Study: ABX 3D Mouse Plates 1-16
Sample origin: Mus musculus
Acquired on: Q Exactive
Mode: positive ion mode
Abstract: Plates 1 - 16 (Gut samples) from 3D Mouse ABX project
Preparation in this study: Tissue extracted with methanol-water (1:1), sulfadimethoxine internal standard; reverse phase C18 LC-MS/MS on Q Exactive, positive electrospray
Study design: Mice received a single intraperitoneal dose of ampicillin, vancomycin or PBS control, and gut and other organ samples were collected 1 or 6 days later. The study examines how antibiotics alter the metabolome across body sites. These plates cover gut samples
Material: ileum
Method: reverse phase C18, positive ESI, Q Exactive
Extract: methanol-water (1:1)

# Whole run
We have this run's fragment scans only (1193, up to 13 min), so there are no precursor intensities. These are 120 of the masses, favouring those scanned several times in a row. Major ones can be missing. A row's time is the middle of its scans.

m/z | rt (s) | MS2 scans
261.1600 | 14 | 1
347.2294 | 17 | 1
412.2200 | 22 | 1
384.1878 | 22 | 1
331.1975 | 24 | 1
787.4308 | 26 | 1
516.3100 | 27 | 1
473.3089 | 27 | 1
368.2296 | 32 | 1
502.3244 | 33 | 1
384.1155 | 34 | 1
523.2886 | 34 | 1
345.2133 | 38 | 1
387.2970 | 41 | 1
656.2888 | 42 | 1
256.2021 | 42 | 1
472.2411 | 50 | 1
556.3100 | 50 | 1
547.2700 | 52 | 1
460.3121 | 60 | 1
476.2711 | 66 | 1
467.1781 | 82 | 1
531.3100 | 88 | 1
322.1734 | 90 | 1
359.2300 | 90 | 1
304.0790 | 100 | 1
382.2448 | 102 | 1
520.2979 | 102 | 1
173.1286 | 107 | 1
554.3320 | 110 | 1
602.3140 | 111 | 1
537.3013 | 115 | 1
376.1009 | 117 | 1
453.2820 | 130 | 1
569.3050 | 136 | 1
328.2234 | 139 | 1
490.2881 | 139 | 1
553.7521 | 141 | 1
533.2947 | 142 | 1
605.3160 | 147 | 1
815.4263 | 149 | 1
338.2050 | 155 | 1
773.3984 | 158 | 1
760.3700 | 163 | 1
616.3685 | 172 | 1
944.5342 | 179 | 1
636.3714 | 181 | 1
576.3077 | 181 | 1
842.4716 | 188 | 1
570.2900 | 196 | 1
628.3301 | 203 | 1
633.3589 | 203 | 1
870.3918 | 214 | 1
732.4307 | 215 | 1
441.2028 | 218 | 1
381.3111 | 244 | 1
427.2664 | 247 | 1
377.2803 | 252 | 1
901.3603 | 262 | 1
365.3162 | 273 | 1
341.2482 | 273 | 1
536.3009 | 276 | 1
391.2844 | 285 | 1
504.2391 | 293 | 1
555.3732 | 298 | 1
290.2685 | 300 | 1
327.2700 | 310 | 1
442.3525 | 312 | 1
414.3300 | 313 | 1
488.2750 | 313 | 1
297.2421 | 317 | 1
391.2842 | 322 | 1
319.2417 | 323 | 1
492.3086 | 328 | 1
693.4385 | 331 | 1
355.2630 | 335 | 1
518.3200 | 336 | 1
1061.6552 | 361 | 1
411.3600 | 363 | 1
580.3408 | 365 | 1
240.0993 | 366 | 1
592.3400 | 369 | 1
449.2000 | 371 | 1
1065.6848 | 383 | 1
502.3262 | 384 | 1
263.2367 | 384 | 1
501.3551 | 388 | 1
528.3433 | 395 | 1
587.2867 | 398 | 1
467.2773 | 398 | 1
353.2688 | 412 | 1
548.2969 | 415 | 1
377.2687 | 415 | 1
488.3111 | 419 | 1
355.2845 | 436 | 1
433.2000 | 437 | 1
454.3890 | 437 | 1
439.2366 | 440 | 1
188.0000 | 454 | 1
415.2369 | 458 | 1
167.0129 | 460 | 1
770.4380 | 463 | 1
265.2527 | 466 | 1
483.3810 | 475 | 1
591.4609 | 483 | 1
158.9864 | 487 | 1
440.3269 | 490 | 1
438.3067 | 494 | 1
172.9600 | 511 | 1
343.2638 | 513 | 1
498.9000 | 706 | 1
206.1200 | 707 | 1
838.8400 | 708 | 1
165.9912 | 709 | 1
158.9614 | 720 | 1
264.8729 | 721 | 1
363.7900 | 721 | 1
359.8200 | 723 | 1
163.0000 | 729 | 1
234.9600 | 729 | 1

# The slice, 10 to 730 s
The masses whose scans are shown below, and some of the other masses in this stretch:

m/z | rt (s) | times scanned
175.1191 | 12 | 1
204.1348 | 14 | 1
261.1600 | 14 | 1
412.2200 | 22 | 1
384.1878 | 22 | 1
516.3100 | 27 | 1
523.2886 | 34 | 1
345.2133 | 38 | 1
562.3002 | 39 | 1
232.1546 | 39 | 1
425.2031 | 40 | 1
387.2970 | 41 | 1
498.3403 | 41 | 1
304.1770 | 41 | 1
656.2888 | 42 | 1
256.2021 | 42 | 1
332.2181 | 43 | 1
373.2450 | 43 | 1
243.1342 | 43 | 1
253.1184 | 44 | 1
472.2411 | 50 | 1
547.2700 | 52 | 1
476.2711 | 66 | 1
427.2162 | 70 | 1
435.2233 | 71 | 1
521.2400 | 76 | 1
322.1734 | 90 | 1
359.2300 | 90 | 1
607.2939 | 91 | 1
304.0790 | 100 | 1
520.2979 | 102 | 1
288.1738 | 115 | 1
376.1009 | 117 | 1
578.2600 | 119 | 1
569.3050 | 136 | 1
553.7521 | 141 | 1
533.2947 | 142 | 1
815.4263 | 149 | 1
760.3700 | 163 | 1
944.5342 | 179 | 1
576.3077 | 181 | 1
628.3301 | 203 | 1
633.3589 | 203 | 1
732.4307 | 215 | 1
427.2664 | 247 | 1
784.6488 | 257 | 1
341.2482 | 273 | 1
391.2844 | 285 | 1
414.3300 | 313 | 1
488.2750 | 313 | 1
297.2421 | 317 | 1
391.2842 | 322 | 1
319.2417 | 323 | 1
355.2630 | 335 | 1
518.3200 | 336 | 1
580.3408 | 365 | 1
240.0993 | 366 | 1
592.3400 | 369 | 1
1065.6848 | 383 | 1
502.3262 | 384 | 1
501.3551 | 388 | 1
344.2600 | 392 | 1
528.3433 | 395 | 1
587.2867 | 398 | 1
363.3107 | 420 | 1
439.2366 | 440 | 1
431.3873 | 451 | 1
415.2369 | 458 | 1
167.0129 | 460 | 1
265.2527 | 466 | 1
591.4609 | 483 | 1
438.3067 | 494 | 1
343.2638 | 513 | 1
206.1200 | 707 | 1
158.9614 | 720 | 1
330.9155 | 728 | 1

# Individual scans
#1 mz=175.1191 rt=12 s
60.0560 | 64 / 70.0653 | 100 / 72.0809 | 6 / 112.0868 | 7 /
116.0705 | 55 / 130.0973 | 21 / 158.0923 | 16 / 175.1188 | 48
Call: Arginine, C6H14N4O2, [M+H]+, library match (level 2). SMILES N=C(N)NCCCC(N)C(=O)O.
Fragment ions:
- 175.1188 C6H15N4O2+ precursor
- 158.0923 C6H12N3O2+ (NH3 lost)
- 130.0973 C5H12N3O+ (CH3NO lost)
- 116.0705 C5H10NO2+ (CH5N3 lost)
- 112.0868 C5H10N3+ (CH5NO2 lost)
- 72.0809 C4H10N+ (C2H5N3O2 lost)
- 70.0653 C4H8N+ (C2H7N3O2 lost)

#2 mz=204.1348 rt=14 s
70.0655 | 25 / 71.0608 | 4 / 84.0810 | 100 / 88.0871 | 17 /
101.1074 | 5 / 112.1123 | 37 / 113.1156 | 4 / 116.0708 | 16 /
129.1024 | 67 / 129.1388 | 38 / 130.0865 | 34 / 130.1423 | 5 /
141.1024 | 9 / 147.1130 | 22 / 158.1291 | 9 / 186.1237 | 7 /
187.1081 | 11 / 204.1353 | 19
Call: Composition C8H18N3O3+; not identified further. Confidence 1.00.
Fragment ions:
- 204.1353 C8H18N3O3+ precursor
- 187.1081 C8H15N2O3+ (NH3 lost)
- 186.1237 C8H16N3O2+ (H2O lost)
- 158.1291 C7H16N3O+ (CH2O2 lost)
- 147.1130 C6H15N2O2+ (C2H3NO lost)
- 141.1024 C7H13N2O+ (CH5NO2 lost)
- 130.0865 C6H12NO2+ (C2H6N2O lost)
- 129.1388 C7H17N2+ (CHNO3 lost)
- 129.1024 C6H13N2O+ (C2H5NO2 lost)
- 116.0708 C5H10NO2+ (C3H8N2O lost)
- 112.1123 C7H14N+ (CH4N2O3 lost)
- 101.1074 C5H13N2+ (C3H5NO3 lost)
- 88.0871 C3H10N3+ (C5H8O3 lost)
- 84.0810 C5H10N+ (C3H8N2O3 lost)
- 71.0608 C3H7N2+ (C5H11NO3 lost)
- 70.0655 C4H8N+ (C4H10N2O3 lost)

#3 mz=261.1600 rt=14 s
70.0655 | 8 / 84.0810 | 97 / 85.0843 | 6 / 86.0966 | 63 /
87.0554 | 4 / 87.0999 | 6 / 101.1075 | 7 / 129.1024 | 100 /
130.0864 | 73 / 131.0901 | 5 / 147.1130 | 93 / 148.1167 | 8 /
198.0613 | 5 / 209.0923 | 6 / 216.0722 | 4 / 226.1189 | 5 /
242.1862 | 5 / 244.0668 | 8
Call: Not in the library, but it fragments like a known compound (CCCC=CC(=O)NC(CCCCN)C(=O)O) offset by +17.9906 = +F -H. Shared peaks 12, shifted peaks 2. Likely C12H21FN2O3, observed as [M+H]+. The scaffold is a hypothesis.
Fragment ions:
- 147.1130 C6H15N2O2+ (C6H7FO lost)
- 130.0864 C6H12NO2+ (C6H10FNO lost)
- 129.1024 C6H13N2O+ (C6H9FO2 lost)
- 101.1075 C5H13N2+ (C7H9FO3 lost)
- 87.0554 C3H7N2O+ (C9H15FO2 lost)
- 86.0966 C5H12N+ (C7H10FNO3 lost)
- 84.0810 C5H10N+ (C7H12FNO3 lost)
- 70.0655 C4H8N+ (C8H14FNO3 lost)

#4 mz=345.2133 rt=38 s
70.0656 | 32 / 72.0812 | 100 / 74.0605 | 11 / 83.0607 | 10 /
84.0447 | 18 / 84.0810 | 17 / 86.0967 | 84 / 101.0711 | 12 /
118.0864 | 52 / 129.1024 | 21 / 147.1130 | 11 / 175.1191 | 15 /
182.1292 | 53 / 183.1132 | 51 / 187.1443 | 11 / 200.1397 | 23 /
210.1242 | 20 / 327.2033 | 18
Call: Likely formula C15H28N4O5 ([M+H]+, ion C15H29N4O5+). Confidence 0.97.
Fragment ions:
- 327.2033 C15H27N4O4+ (H2O lost)
- 210.1242 C10H16N3O2+ (C5H13NO3 lost)
- 200.1397 C9H18N3O2+ (C6H11NO3 lost)
- 187.1443 C9H19N2O2+ (C6H10N2O3 lost)
- 183.1132 C9H15N2O2+ (C6H14N2O3 lost)
- 182.1292 C9H16N3O+ (C6H13NO4 lost)
- 175.1191 C6H15N4O2+ (C9H14O3 lost)
- 147.1130 C6H15N2O2+ (C9H14N2O3 lost)
- 129.1024 C6H13N2O+
- 118.0864 C5H12NO2+
- 101.0711 C4H9N2O+
- 86.0967 C5H12N+
- 84.0810 C5H10N+
- 84.0447 C4H6NO+
- 83.0607 C4H7N2+
- 74.0605 C3H8NO+
- 72.0812 C4H10N+
- 70.0656 C4H8N+

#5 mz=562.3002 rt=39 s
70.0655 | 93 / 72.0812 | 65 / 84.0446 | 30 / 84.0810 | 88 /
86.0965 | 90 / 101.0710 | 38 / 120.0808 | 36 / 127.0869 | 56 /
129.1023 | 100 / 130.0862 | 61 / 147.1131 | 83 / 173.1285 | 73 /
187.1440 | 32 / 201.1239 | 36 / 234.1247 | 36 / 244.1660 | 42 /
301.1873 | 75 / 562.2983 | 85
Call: Likely formula C26H39N7O7 ([M+H]+, ion C26H40N7O7+). Confidence 0.95. Likely class: Polypeptides.
Possible structures for C26H39N7O7 [M+H]+ (probability):
- 0.23 NCCCCC(NC(=O)C1CCCN1C(=O)CNC(=O)C(Cc1ccccc1)NC(=O)C(N)CC(N)=O)C(=O)O (in silico)
- 0.77 something else
Fragment ions:
- 562.2983 C26H40N7O7+ precursor
- 301.1873 C13H25N4O4+
- 244.1660 C11H22N3O3+
- 234.1247 C12H16N3O2+
- 201.1239 C9H17N2O3+
- 187.1440 C9H19N2O2+
- 173.1285 C8H17N2O2+
- 147.1131 C6H15N2O2+
- 130.0862 C6H12NO2+
- 129.1023 C6H13N2O+
- 127.0869 C6H11N2O+
- 120.0808 C8H10N+
- 101.0710 C4H9N2O+
- 86.0965 C5H12N+
- 84.0810 C5H10N+
- 84.0446 C4H6NO+
- 72.0812 C4H10N+
- 70.0655 C4H8N+

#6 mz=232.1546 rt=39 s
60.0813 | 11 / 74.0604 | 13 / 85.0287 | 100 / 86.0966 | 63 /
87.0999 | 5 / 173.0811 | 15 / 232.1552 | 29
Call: Fragments are those of a acylcarnitine. Mass fits CAR 4:0, C11H21NO4, as [M+H]+.
Fragment ions:
- 232.1552 C11H22NO4+ precursor
- 173.0811 C8H13O4+ (C3H9N lost)
- 86.0966 C5H12N+ (C6H10O4 lost)
- 85.0287 C4H5O2+ (C7H17NO2 lost)
- 74.0604 C3H8NO+ (C8H14O3 lost)
- 60.0813 C3H10N+ (C8H12O4 lost)

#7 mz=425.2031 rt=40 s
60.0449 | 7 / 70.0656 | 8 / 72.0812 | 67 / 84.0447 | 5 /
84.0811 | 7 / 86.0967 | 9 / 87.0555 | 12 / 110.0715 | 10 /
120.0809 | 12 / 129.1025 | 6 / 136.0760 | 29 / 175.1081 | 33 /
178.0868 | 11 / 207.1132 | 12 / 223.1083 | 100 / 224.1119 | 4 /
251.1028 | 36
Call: Likely formula C19H28N4O7 ([M+H]+, ion C19H29N4O7+). Confidence 0.99.
Possible structures for C19H28N4O7 [M+H]+ (probability):
- 0.20 CC(C)C(NC(=O)C(Cc1ccc(O)cc1)NC(=O)C(N)CO)C(=O)NCC(=O)O (in silico)
- 0.80 something else
Fragment ions:
- 251.1028 C12H15N2O4+ (C7H14N2O3 lost)
- 223.1083 C11H15N2O3+
- 207.1132 C11H15N2O2+
- 178.0868 C10H12NO2+
- 175.1081 C7H15N2O3+
- 136.0760 C8H10NO+
- 129.1025 C6H13N2O+
- 120.0809 C8H10N+
- 110.0715 C5H8N3+
- 87.0555 C3H7N2O+
- 86.0967 C5H12N+
- 84.0811 C5H10N+
- 84.0447 C4H6NO+
- 72.0812 C4H10N+
- 70.0656 C4H8N+
- 60.0449 C2H6NO+

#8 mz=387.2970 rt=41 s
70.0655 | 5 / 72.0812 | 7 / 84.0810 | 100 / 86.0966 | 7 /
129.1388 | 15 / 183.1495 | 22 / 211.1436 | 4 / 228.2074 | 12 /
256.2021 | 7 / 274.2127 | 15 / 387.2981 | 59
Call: Likely formula C19H38N4O4 ([M+H]+, ion C19H39N4O4+). Confidence 0.98.
Fragment ions:
- 387.2981 C19H39N4O4+ precursor
- 274.2127 C13H28N3O3+ (C6H11NO lost)
- 256.2021 C13H26N3O2+ (C6H13NO2 lost)
- 228.2074 C12H26N3O+ (C7H13NO3 lost)
- 211.1436 C11H19N2O2+ (C8H20N2O2 lost)
- 183.1495 C10H19N2O+
- 129.1388 C7H17N2+
- 86.0966 C5H12N+
- 84.0810 C5H10N+
- 72.0812 C4H10N+
- 70.0655 C4H8N+

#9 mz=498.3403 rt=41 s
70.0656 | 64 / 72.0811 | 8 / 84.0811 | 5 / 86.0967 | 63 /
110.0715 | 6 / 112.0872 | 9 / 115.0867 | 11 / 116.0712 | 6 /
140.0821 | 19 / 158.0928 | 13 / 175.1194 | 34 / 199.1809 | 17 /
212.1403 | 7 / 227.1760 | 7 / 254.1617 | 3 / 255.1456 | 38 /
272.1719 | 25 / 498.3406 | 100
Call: Composition C23H44N7O5+; not identified further. Confidence 1.00. Likely class: Polypeptides.
Fragment ions:
- 498.3406 C23H44N7O5+ precursor
- 272.1719 C11H22N5O3+
- 255.1456 C11H19N4O3+
- 254.1617 C11H20N5O2+
- 227.1760 C12H23N2O2+
- 212.1403 C10H18N3O2+
- 199.1809 C11H23N2O+
- 175.1194 C6H15N4O2+
- 158.0928 C6H12N3O2+
- 140.0821 C6H10N3O+
- 116.0712 C5H10NO2+
- 115.0867 C5H11N2O+
- 112.0872 C5H10N3+
- 110.0715 C5H8N3+
- 86.0967 C5H12N+
- 84.0811 C5H10N+
- 72.0811 C4H10N+
- 70.0656 C4H8N+

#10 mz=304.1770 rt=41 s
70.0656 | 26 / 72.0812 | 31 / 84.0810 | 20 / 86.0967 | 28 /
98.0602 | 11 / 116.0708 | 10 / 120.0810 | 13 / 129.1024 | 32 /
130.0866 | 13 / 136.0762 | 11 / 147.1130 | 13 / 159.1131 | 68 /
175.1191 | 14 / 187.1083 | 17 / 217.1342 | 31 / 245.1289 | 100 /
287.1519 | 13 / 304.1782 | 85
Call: Best ion formula, uncertain: C15H22N5O2+. Confidence 0.66.
Possible structures for C15H21N5O2 [M+H]+ (probability):
- 0.45 N=C(N)NCCCC1NC(=O)C(Cc2ccccc2)NC1=O
- 0.55 something else
Fragment ions:
- 304.1782 C15H22N5O2+ precursor
- 287.1519 C15H19N4O2+ (NH3 lost)
- 245.1289 C14H17N2O2+ (CH5N3 lost)
- 217.1342 C13H17N2O+ (C2H5N3O lost)
- 175.1191 C6H15N4O2+ (C9H7N lost)
- 159.1131 C7H15N2O2+ (C8H7N3 lost)
- 147.1130 C6H15N2O2+ (C9H7N3 lost)
- 136.0762 C8H10NO+ (C7H12N4O lost)
- 130.0866 C6H12NO2+ (C9H10N4 lost)
- 129.1024 C6H13N2O+ (C9H9N3O lost)
- 120.0810 C8H10N+ (C7H12N4O2 lost)
- 116.0708 C5H10NO2+ (C10H12N4 lost)
- 98.0602 C5H8NO+
- 86.0967 C5H12N+
- 84.0810 C5H10N+
- 72.0812 C4H10N+
- 70.0656 C4H8N+

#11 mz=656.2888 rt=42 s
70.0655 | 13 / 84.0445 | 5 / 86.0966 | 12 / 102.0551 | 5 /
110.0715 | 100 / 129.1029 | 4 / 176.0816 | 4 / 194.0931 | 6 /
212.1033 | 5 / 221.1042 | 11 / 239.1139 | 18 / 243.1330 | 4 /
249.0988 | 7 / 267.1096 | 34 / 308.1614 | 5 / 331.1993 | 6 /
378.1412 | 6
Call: Likely formula C27H41N7O12 ([M+H]+, ion C27H42N7O12+). Confidence 0.93.
Possible structures for C27H41N7O12 [M+H]+ (probability):
- 0.05 CC(C)CC(NC(=O)C(CCC(=O)O)NC(=O)C(CCC(=O)O)NC(=O)C(CCC(=O)O)NC(=O)C(N)Cc1cnc[nH]1)C(=O)O (in silico)
- 0.05 CCC(C)C(NC(=O)C(CCC(=O)O)NC(=O)C(CCC(=O)O)NC(=O)C(CCC(=O)O)NC(=O)C(N)Cc1cnc[nH]1)C(=O)O (in silico)
- 0.90 something else
Fragment ions:
- 267.1096 C11H15N4O4+
- 249.0988 C11H13N4O3+
- 221.1042 C10H13N4O2+
- 212.1033 C9H14N3O3+
- 194.0931 C9H12N3O2+
- 176.0816 C9H10N3O+
- 129.1029 C6H13N2O+
- 110.0715 C5H8N3+
- 102.0551 C4H8NO2+
- 86.0966 C5H12N+
- 84.0445 C4H6NO+
- 70.0655 C4H8N+

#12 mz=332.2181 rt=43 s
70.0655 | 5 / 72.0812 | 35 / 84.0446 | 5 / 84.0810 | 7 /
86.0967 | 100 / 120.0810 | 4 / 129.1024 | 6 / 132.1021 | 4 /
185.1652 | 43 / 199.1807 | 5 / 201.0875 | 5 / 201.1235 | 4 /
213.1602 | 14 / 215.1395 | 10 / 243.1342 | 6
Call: Likely formula C15H29N3O5 ([M+H]+, ion C15H30N3O5+). Confidence 0.97.
Fragment ions:
- 243.1342 C11H19N2O4+ (C4H11NO lost)
- 215.1395 C10H19N2O3+ (C5H11NO2 lost)
- 213.1602 C11H21N2O2+ (C4H9NO3 lost)
- 201.1235 C9H17N2O3+ (C6H13NO2 lost)
- 201.0875 C8H13N2O4+ (C7H17NO lost)
- 199.1807 C11H23N2O+ (C4H7NO4 lost)
- 185.1652 C10H21N2O+ (C5H9NO4 lost)
- 132.1021 C6H14NO2+
- 129.1024 C6H13N2O+
- 120.0810 C8H10N+
- 86.0967 C5H12N+
- 84.0810 C5H10N+
- 84.0446 C4H6NO+
- 72.0812 C4H10N+
- 70.0655 C4H8N+

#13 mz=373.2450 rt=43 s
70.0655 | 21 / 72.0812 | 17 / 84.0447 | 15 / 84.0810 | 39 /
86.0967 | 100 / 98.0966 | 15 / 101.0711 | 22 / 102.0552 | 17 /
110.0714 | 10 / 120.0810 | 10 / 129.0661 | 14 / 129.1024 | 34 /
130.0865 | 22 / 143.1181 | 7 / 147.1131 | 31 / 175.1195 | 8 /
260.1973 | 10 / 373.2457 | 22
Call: Likely formula C17H32N4O5 ([M+H]+, ion C17H33N4O5+). Confidence 0.90.
Fragment ions:
- 373.2457 C17H33N4O5+ precursor
- 260.1973 C12H26N3O3+ (C5H7NO2 lost)
- 175.1195 C6H15N4O2+ (C11H18O3 lost)
- 147.1131 C6H15N2O2+
- 143.1181 C7H15N2O+
- 130.0865 C6H12NO2+
- 129.1024 C6H13N2O+
- 129.0661 C5H9N2O2+
- 120.0810 C8H10N+
- 110.0714 C5H8N3+
- 102.0552 C4H8NO2+
- 101.0711 C4H9N2O+
- 98.0966 C6H12N+
- 86.0967 C5H12N+
- 84.0810 C5H10N+
- 84.0447 C4H6NO+
- 72.0812 C4H10N+
- 70.0655 C4H8N+

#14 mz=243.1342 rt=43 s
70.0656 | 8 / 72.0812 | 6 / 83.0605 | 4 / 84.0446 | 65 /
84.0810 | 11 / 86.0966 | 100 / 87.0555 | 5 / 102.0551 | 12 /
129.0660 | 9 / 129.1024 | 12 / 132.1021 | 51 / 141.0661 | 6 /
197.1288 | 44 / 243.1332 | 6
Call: Composition C11H19N2O4+; not identified further. Confidence 1.00.
Fragment ions:
- 243.1332 C11H19N2O4+ precursor
- 197.1288 C10H17N2O2+ (CH2O2 lost)
- 141.0661 C6H9N2O2+ (C5H10O2 lost)
- 132.1021 C6H14NO2+ (C5H5NO2 lost)
- 129.1024 C6H13N2O+ (C5H6O3 lost)
- 129.0660 C5H9N2O2+ (C6H10O2 lost)
- 102.0551 C4H8NO2+ (C7H11NO2 lost)
- 87.0555 C3H7N2O+ (C8H12O3 lost)
- 86.0966 C5H12N+ (C6H7NO4 lost)
- 84.0810 C5H10N+ (C6H9NO4 lost)
- 84.0446 C4H6NO+ (C7H13NO3 lost)
- 83.0605 C4H7N2+ (C7H12O4 lost)
- 72.0812 C4H10N+ (C7H9NO4 lost)
- 70.0656 C4H8N+ (C7H11NO4 lost)

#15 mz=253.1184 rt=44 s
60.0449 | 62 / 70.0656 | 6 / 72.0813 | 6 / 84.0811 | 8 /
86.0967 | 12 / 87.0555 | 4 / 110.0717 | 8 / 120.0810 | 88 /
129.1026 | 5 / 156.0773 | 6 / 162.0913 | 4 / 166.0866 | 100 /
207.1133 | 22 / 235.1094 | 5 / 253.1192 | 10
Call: [M+H]+, C12H16N2O4, c1ccccc1CC(NC(=O)C(N)CO)C(=O)O, Ser-phe [level 2].
Fragment ions:
- 253.1192 C12H17N2O4+ precursor
- 207.1133 C11H15N2O2+ (CH2O2 lost)
- 166.0866 C9H12NO2+ (C3H5NO2 lost)
- 162.0913 C10H12NO+ (C2H5NO3 lost)
- 129.1026 C6H13N2O+ (C6H4O3 lost)
- 120.0810 C8H10N+ phenylalanine immonium
- 87.0555 C3H7N2O+ (C9H10O3 lost)
- 86.0967 C5H12N+ (C7H5NO4 lost)
- 84.0811 C5H10N+ (C7H7NO4 lost)
- 72.0813 C4H10N+ (C8H7NO4 lost)
- 70.0656 C4H8N+ (C8H9NO4 lost)
- 60.0449 C2H6NO+ (C10H11NO3 lost)

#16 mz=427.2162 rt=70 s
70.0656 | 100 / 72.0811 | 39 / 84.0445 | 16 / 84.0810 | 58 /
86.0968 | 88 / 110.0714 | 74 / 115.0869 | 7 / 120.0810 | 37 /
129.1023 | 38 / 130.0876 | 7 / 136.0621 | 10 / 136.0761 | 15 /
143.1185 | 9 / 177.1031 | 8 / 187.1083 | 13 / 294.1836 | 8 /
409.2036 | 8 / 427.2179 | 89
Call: Composition C17H32N4NaO7+; not identified further. Another ion of the same compound would help confirm this. Confidence 0.91.
Fragment ions:
- 427.2179 C17H32N4NaO7+ precursor
- 187.1083 C8H15N2O3+
- 177.1031 C10H13N2O+
- 143.1185 C7H15N2O+
- 136.0761 C8H10NO+
- 129.1023 C6H13N2O+
- 120.0810 C8H10N+
- 115.0869 C5H11N2O+
- 110.0714 C5H8N3+
- 86.0968 C5H12N+
- 84.0810 C5H10N+
- 84.0445 C4H6NO+
- 72.0811 C4H10N+
- 70.0656 C4H8N+

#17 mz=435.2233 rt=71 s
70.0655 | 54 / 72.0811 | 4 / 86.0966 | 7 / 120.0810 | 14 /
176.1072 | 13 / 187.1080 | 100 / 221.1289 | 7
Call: Likely formula C21H30N4O6 ([M+H]+, ion C21H31N4O6+). Confidence 0.99. Likely class: Polypeptides.
Possible structures for C21H30N4O6 [M+H]+ (probability):
- 0.11 CC(NC(=O)C1CCCN1C(=O)C(Cc1ccccc1)NC(=O)C(N)C(C)O)C(=O)O (in silico)
- 0.05 CC(NC(=O)C1CCCN1C(=O)C(NC(=O)C(N)Cc1ccccc1)C(C)O)C(=O)O (in silico)
- 0.84 something else
Fragment ions:
- 221.1289 C12H17N2O2+
- 187.1080 C8H15N2O3+
- 176.1072 C11H14NO+
- 120.0810 C8H10N+
- 86.0966 C5H12N+
- 72.0811 C4H10N+
- 70.0655 C4H8N+

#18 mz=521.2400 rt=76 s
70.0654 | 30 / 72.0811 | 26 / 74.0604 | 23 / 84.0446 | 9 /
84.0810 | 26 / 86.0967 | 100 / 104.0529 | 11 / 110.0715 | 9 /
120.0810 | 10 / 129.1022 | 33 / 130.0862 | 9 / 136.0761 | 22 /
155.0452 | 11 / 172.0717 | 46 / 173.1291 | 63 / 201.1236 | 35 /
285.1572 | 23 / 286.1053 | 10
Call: Likely formula C20H36N6O8S ([M+H]+, ion C20H37N6O8S+). Confidence 0.94.
Fragment ions:
- 201.1236 C9H17N2O3+
- 173.1291 C8H17N2O2+
- 172.0717 C6H10N3O3+
- 155.0452 C6H7N2O3+
- 136.0761 C8H10NO+
- 130.0862 C6H12NO2+
- 129.1022 C6H13N2O+
- 120.0810 C8H10N+
- 110.0715 C5H8N3+
- 104.0529 C4H10NS+
- 86.0967 C5H12N+
- 84.0810 C5H10N+
- 84.0446 C4H6NO+
- 74.0604 C3H8NO+
- 72.0811 C4H10N+
- 70.0654 C4H8N+

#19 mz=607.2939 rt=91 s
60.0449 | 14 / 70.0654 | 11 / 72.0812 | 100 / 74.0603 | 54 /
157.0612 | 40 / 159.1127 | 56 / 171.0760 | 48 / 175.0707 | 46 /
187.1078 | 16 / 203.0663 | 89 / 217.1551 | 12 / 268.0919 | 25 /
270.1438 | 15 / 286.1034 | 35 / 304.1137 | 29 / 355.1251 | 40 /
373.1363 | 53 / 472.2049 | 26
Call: Fragments with one fitting formula: 171.0760 C7H11N2O3+, 157.0612 C6H9N2O3+, 74.0603 C3H8NO+, 72.0812 C4H10N+, 70.0654 C4H8N+, 60.0449 C2H6NO+. No formula scored well. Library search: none.

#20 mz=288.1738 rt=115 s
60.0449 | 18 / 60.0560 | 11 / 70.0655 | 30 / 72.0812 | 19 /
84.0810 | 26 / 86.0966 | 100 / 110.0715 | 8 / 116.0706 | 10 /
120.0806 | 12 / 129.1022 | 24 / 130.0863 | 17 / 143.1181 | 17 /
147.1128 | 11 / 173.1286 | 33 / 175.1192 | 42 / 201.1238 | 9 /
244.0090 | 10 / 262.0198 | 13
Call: Fragments with one fitting formula: 173.1286 C8H17N2O2+, 147.1128 C6H15N2O2+, 143.1181 C7H15N2O+, 130.0863 C6H12NO2+, 129.1022 C6H13N2O+, 120.0806 C8H10N+, 116.0706 C5H10NO2+, 110.0715 C5H8N3+, 86.0966 C5H12N+, 84.0810 C5H10N+, 72.0812 C4H10N+, 70.0655 C4H8N+, 60.0449 C2H6NO+. Often a marker: 86.0966 (leucine or isoleucine immonium), 84.0810 (lysine or pipecolate immonium), 70.0655 (proline immonium); isomers are possible. No formula scored well. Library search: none.

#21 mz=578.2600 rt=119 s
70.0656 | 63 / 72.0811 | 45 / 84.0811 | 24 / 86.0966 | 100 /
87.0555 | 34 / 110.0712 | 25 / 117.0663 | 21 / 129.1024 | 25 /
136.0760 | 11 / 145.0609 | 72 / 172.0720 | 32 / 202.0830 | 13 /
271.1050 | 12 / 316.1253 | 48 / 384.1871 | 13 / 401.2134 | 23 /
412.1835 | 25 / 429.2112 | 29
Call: Likely formula C22H39N7O9S ([M+H]+, ion C22H40N7O9S+). Confidence 0.96.
Fragment ions:
- 412.1835 C17H26N5O7+ (C5H14N2O2S lost)
- 316.1253 C11H18N5O6+
- 271.1050 C10H15N4O5+
- 172.0720 C6H10N3O3+
- 145.0609 C5H9N2O3+
- 136.0760 C8H10NO+
- 129.1024 C6H13N2O+
- 117.0663 C4H9N2O2+
- 110.0712 C5H8N3+
- 87.0555 C3H7N2O+
- 86.0966 C5H12N+
- 84.0811 C5H10N+
- 72.0811 C4H10N+
- 70.0656 C4H8N+

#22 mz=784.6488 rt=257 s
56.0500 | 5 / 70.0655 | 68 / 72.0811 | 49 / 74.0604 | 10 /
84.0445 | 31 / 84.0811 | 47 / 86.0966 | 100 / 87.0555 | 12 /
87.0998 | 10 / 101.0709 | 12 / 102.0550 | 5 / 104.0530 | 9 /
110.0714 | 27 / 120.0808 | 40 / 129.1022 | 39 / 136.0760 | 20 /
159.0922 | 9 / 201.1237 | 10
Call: Fragments with one fitting formula: 159.0922 C10H11N2+, 136.0760 C8H10NO+, 129.1022 C6H13N2O+, 120.0808 C8H10N+, 110.0714 C5H8N3+, 101.0709 C4H9N2O+, 87.0555 C3H7N2O+, 86.0966 C5H12N+, 84.0811 C5H10N+, 84.0445 C4H6NO+, 74.0604 C3H8NO+, 72.0811 C4H10N+, 70.0655 C4H8N+, 56.0500 C3H6N+. Often a marker: 136.0760 (tyrosine immonium), 120.0808 (phenylalanine immonium), 110.0714 (histidine immonium); isomers are possible. No formula scored well. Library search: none.

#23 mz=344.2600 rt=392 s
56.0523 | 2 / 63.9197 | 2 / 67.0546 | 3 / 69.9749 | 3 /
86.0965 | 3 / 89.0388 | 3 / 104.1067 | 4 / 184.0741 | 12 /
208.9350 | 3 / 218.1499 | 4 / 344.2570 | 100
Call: Fragments with one fitting formula: 104.1067 C5H14NO+, 89.0388 C7H5+, 86.0965 C5H12N+, 67.0546 C5H7+. Often a marker: 104.1067 (choline); isomers are possible. No formula scored well. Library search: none.

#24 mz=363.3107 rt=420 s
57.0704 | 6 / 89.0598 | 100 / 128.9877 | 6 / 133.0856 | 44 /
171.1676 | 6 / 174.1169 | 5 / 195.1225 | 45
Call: Likely formula C20H42O5 ([M+H]+, ion C20H43O5+). Confidence 0.97.
Fragment ions:
- 195.1225 C8H19O5+ (C12H24 lost)
- 57.0704 C4H9+

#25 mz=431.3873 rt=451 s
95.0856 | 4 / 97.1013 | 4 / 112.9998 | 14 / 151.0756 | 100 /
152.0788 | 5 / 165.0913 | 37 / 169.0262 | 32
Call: Composition C29H51O2+; not identified further. Confidence 1.00.
Possible structures for C29H50O2 [M+H]+ (probability):
- 0.08 alpha-Tocopherol, Cc1c(C)c2c(c(C)c1O)CCC(C)(CCCC(C)CCCC(C)CCCC(C)C)O2
- 0.04 CCc1c(O)cc(C)c2c1CCC(C)(CCCC(C)CCCC(C)CCCC(C)C)O2
- 0.03 CC1=C(C)C(=O)C(CCC(C)(C)CCCC(C)CCCC(C)CCCC(C)C)=CC1=O (in silico)
- 0.85 something else
Fragment ions:
- 165.0913 C10H13O2+
- 151.0756 C9H11O2+
- 97.1013 C7H13+
- 95.0856 C7H11+

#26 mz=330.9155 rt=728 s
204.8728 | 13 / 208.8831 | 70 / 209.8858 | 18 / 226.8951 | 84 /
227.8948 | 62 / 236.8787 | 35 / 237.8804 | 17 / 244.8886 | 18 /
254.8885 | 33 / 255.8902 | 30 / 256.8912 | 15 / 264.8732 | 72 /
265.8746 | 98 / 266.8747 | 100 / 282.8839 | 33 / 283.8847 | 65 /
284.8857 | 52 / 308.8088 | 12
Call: Reads as inorganic or metal-containing ion. Confidence 0.80.

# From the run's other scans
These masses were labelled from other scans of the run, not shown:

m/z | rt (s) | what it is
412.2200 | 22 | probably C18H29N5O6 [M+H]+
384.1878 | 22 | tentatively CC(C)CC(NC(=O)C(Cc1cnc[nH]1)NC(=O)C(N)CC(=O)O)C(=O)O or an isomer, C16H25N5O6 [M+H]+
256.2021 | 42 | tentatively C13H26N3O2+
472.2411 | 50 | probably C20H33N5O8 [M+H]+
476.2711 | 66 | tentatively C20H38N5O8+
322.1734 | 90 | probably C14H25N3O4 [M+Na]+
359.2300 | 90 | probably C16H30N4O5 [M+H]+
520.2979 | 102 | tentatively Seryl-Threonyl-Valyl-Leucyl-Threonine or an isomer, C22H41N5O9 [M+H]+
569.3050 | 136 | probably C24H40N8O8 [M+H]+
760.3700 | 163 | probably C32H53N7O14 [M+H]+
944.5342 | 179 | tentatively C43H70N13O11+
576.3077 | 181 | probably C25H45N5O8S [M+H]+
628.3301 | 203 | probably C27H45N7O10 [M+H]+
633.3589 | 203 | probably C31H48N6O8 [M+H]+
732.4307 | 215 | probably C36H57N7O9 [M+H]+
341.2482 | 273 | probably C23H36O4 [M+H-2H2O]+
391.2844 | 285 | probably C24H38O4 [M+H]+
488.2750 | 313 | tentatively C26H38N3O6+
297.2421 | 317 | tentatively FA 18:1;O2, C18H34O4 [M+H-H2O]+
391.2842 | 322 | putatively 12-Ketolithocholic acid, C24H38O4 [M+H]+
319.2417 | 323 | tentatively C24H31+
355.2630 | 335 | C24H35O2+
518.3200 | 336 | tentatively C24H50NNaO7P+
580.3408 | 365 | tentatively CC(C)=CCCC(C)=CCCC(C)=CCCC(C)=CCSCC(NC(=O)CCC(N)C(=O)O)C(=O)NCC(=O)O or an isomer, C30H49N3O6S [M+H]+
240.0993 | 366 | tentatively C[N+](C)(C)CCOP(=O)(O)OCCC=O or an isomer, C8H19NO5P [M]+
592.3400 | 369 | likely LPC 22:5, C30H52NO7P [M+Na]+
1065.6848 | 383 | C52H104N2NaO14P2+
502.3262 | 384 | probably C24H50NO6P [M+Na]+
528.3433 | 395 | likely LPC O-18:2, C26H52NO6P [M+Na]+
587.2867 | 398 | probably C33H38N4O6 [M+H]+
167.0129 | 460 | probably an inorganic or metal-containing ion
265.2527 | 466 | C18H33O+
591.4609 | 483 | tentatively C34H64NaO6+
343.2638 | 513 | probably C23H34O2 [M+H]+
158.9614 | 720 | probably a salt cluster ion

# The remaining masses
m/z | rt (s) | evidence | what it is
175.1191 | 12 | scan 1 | putatively Arginine, C6H14N4O2 [M+H]+
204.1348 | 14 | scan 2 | C8H18N3O3+
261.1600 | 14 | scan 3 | probably C12H21FN2O3 [M+H]+
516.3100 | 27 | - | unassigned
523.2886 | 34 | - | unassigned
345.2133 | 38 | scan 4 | probably C15H28N4O5 [M+H]+
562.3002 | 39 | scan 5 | probably C26H39N7O7 [M+H]+
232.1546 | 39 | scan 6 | CAR 4:0, C11H21NO4 [M+H]+
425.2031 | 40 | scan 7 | probably C19H28N4O7 [M+H]+
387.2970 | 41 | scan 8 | probably C19H38N4O4 [M+H]+
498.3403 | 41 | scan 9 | C23H44N7O5+
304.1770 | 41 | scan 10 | tentatively C15H22N5O2+
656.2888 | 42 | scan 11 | probably C27H41N7O12 [M+H]+
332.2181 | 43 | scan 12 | probably C15H29N3O5 [M+H]+
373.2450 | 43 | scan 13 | probably C17H32N4O5 [M+H]+
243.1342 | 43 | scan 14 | C11H19N2O4+
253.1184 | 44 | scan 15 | putatively Ser-phe, C12H16N2O4 [M+H]+
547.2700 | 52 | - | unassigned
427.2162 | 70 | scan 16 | probably C17H32N4NaO7+
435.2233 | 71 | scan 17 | probably C21H30N4O6 [M+H]+
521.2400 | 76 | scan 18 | probably C20H36N6O8S [M+H]+
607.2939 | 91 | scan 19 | unassigned
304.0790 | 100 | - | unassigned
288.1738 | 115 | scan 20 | unassigned
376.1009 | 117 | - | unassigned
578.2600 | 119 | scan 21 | probably C22H39N7O9S [M+H]+
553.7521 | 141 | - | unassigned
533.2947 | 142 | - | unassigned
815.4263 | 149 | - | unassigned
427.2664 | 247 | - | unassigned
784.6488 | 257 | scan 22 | unassigned
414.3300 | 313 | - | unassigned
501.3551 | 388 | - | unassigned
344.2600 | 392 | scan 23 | unassigned
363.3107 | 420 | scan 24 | probably C20H42O5 [M+H]+
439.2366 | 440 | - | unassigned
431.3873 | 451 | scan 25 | C29H51O2+
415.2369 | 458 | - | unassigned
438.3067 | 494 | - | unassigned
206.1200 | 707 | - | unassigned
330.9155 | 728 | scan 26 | probably an inorganic or metal-containing ion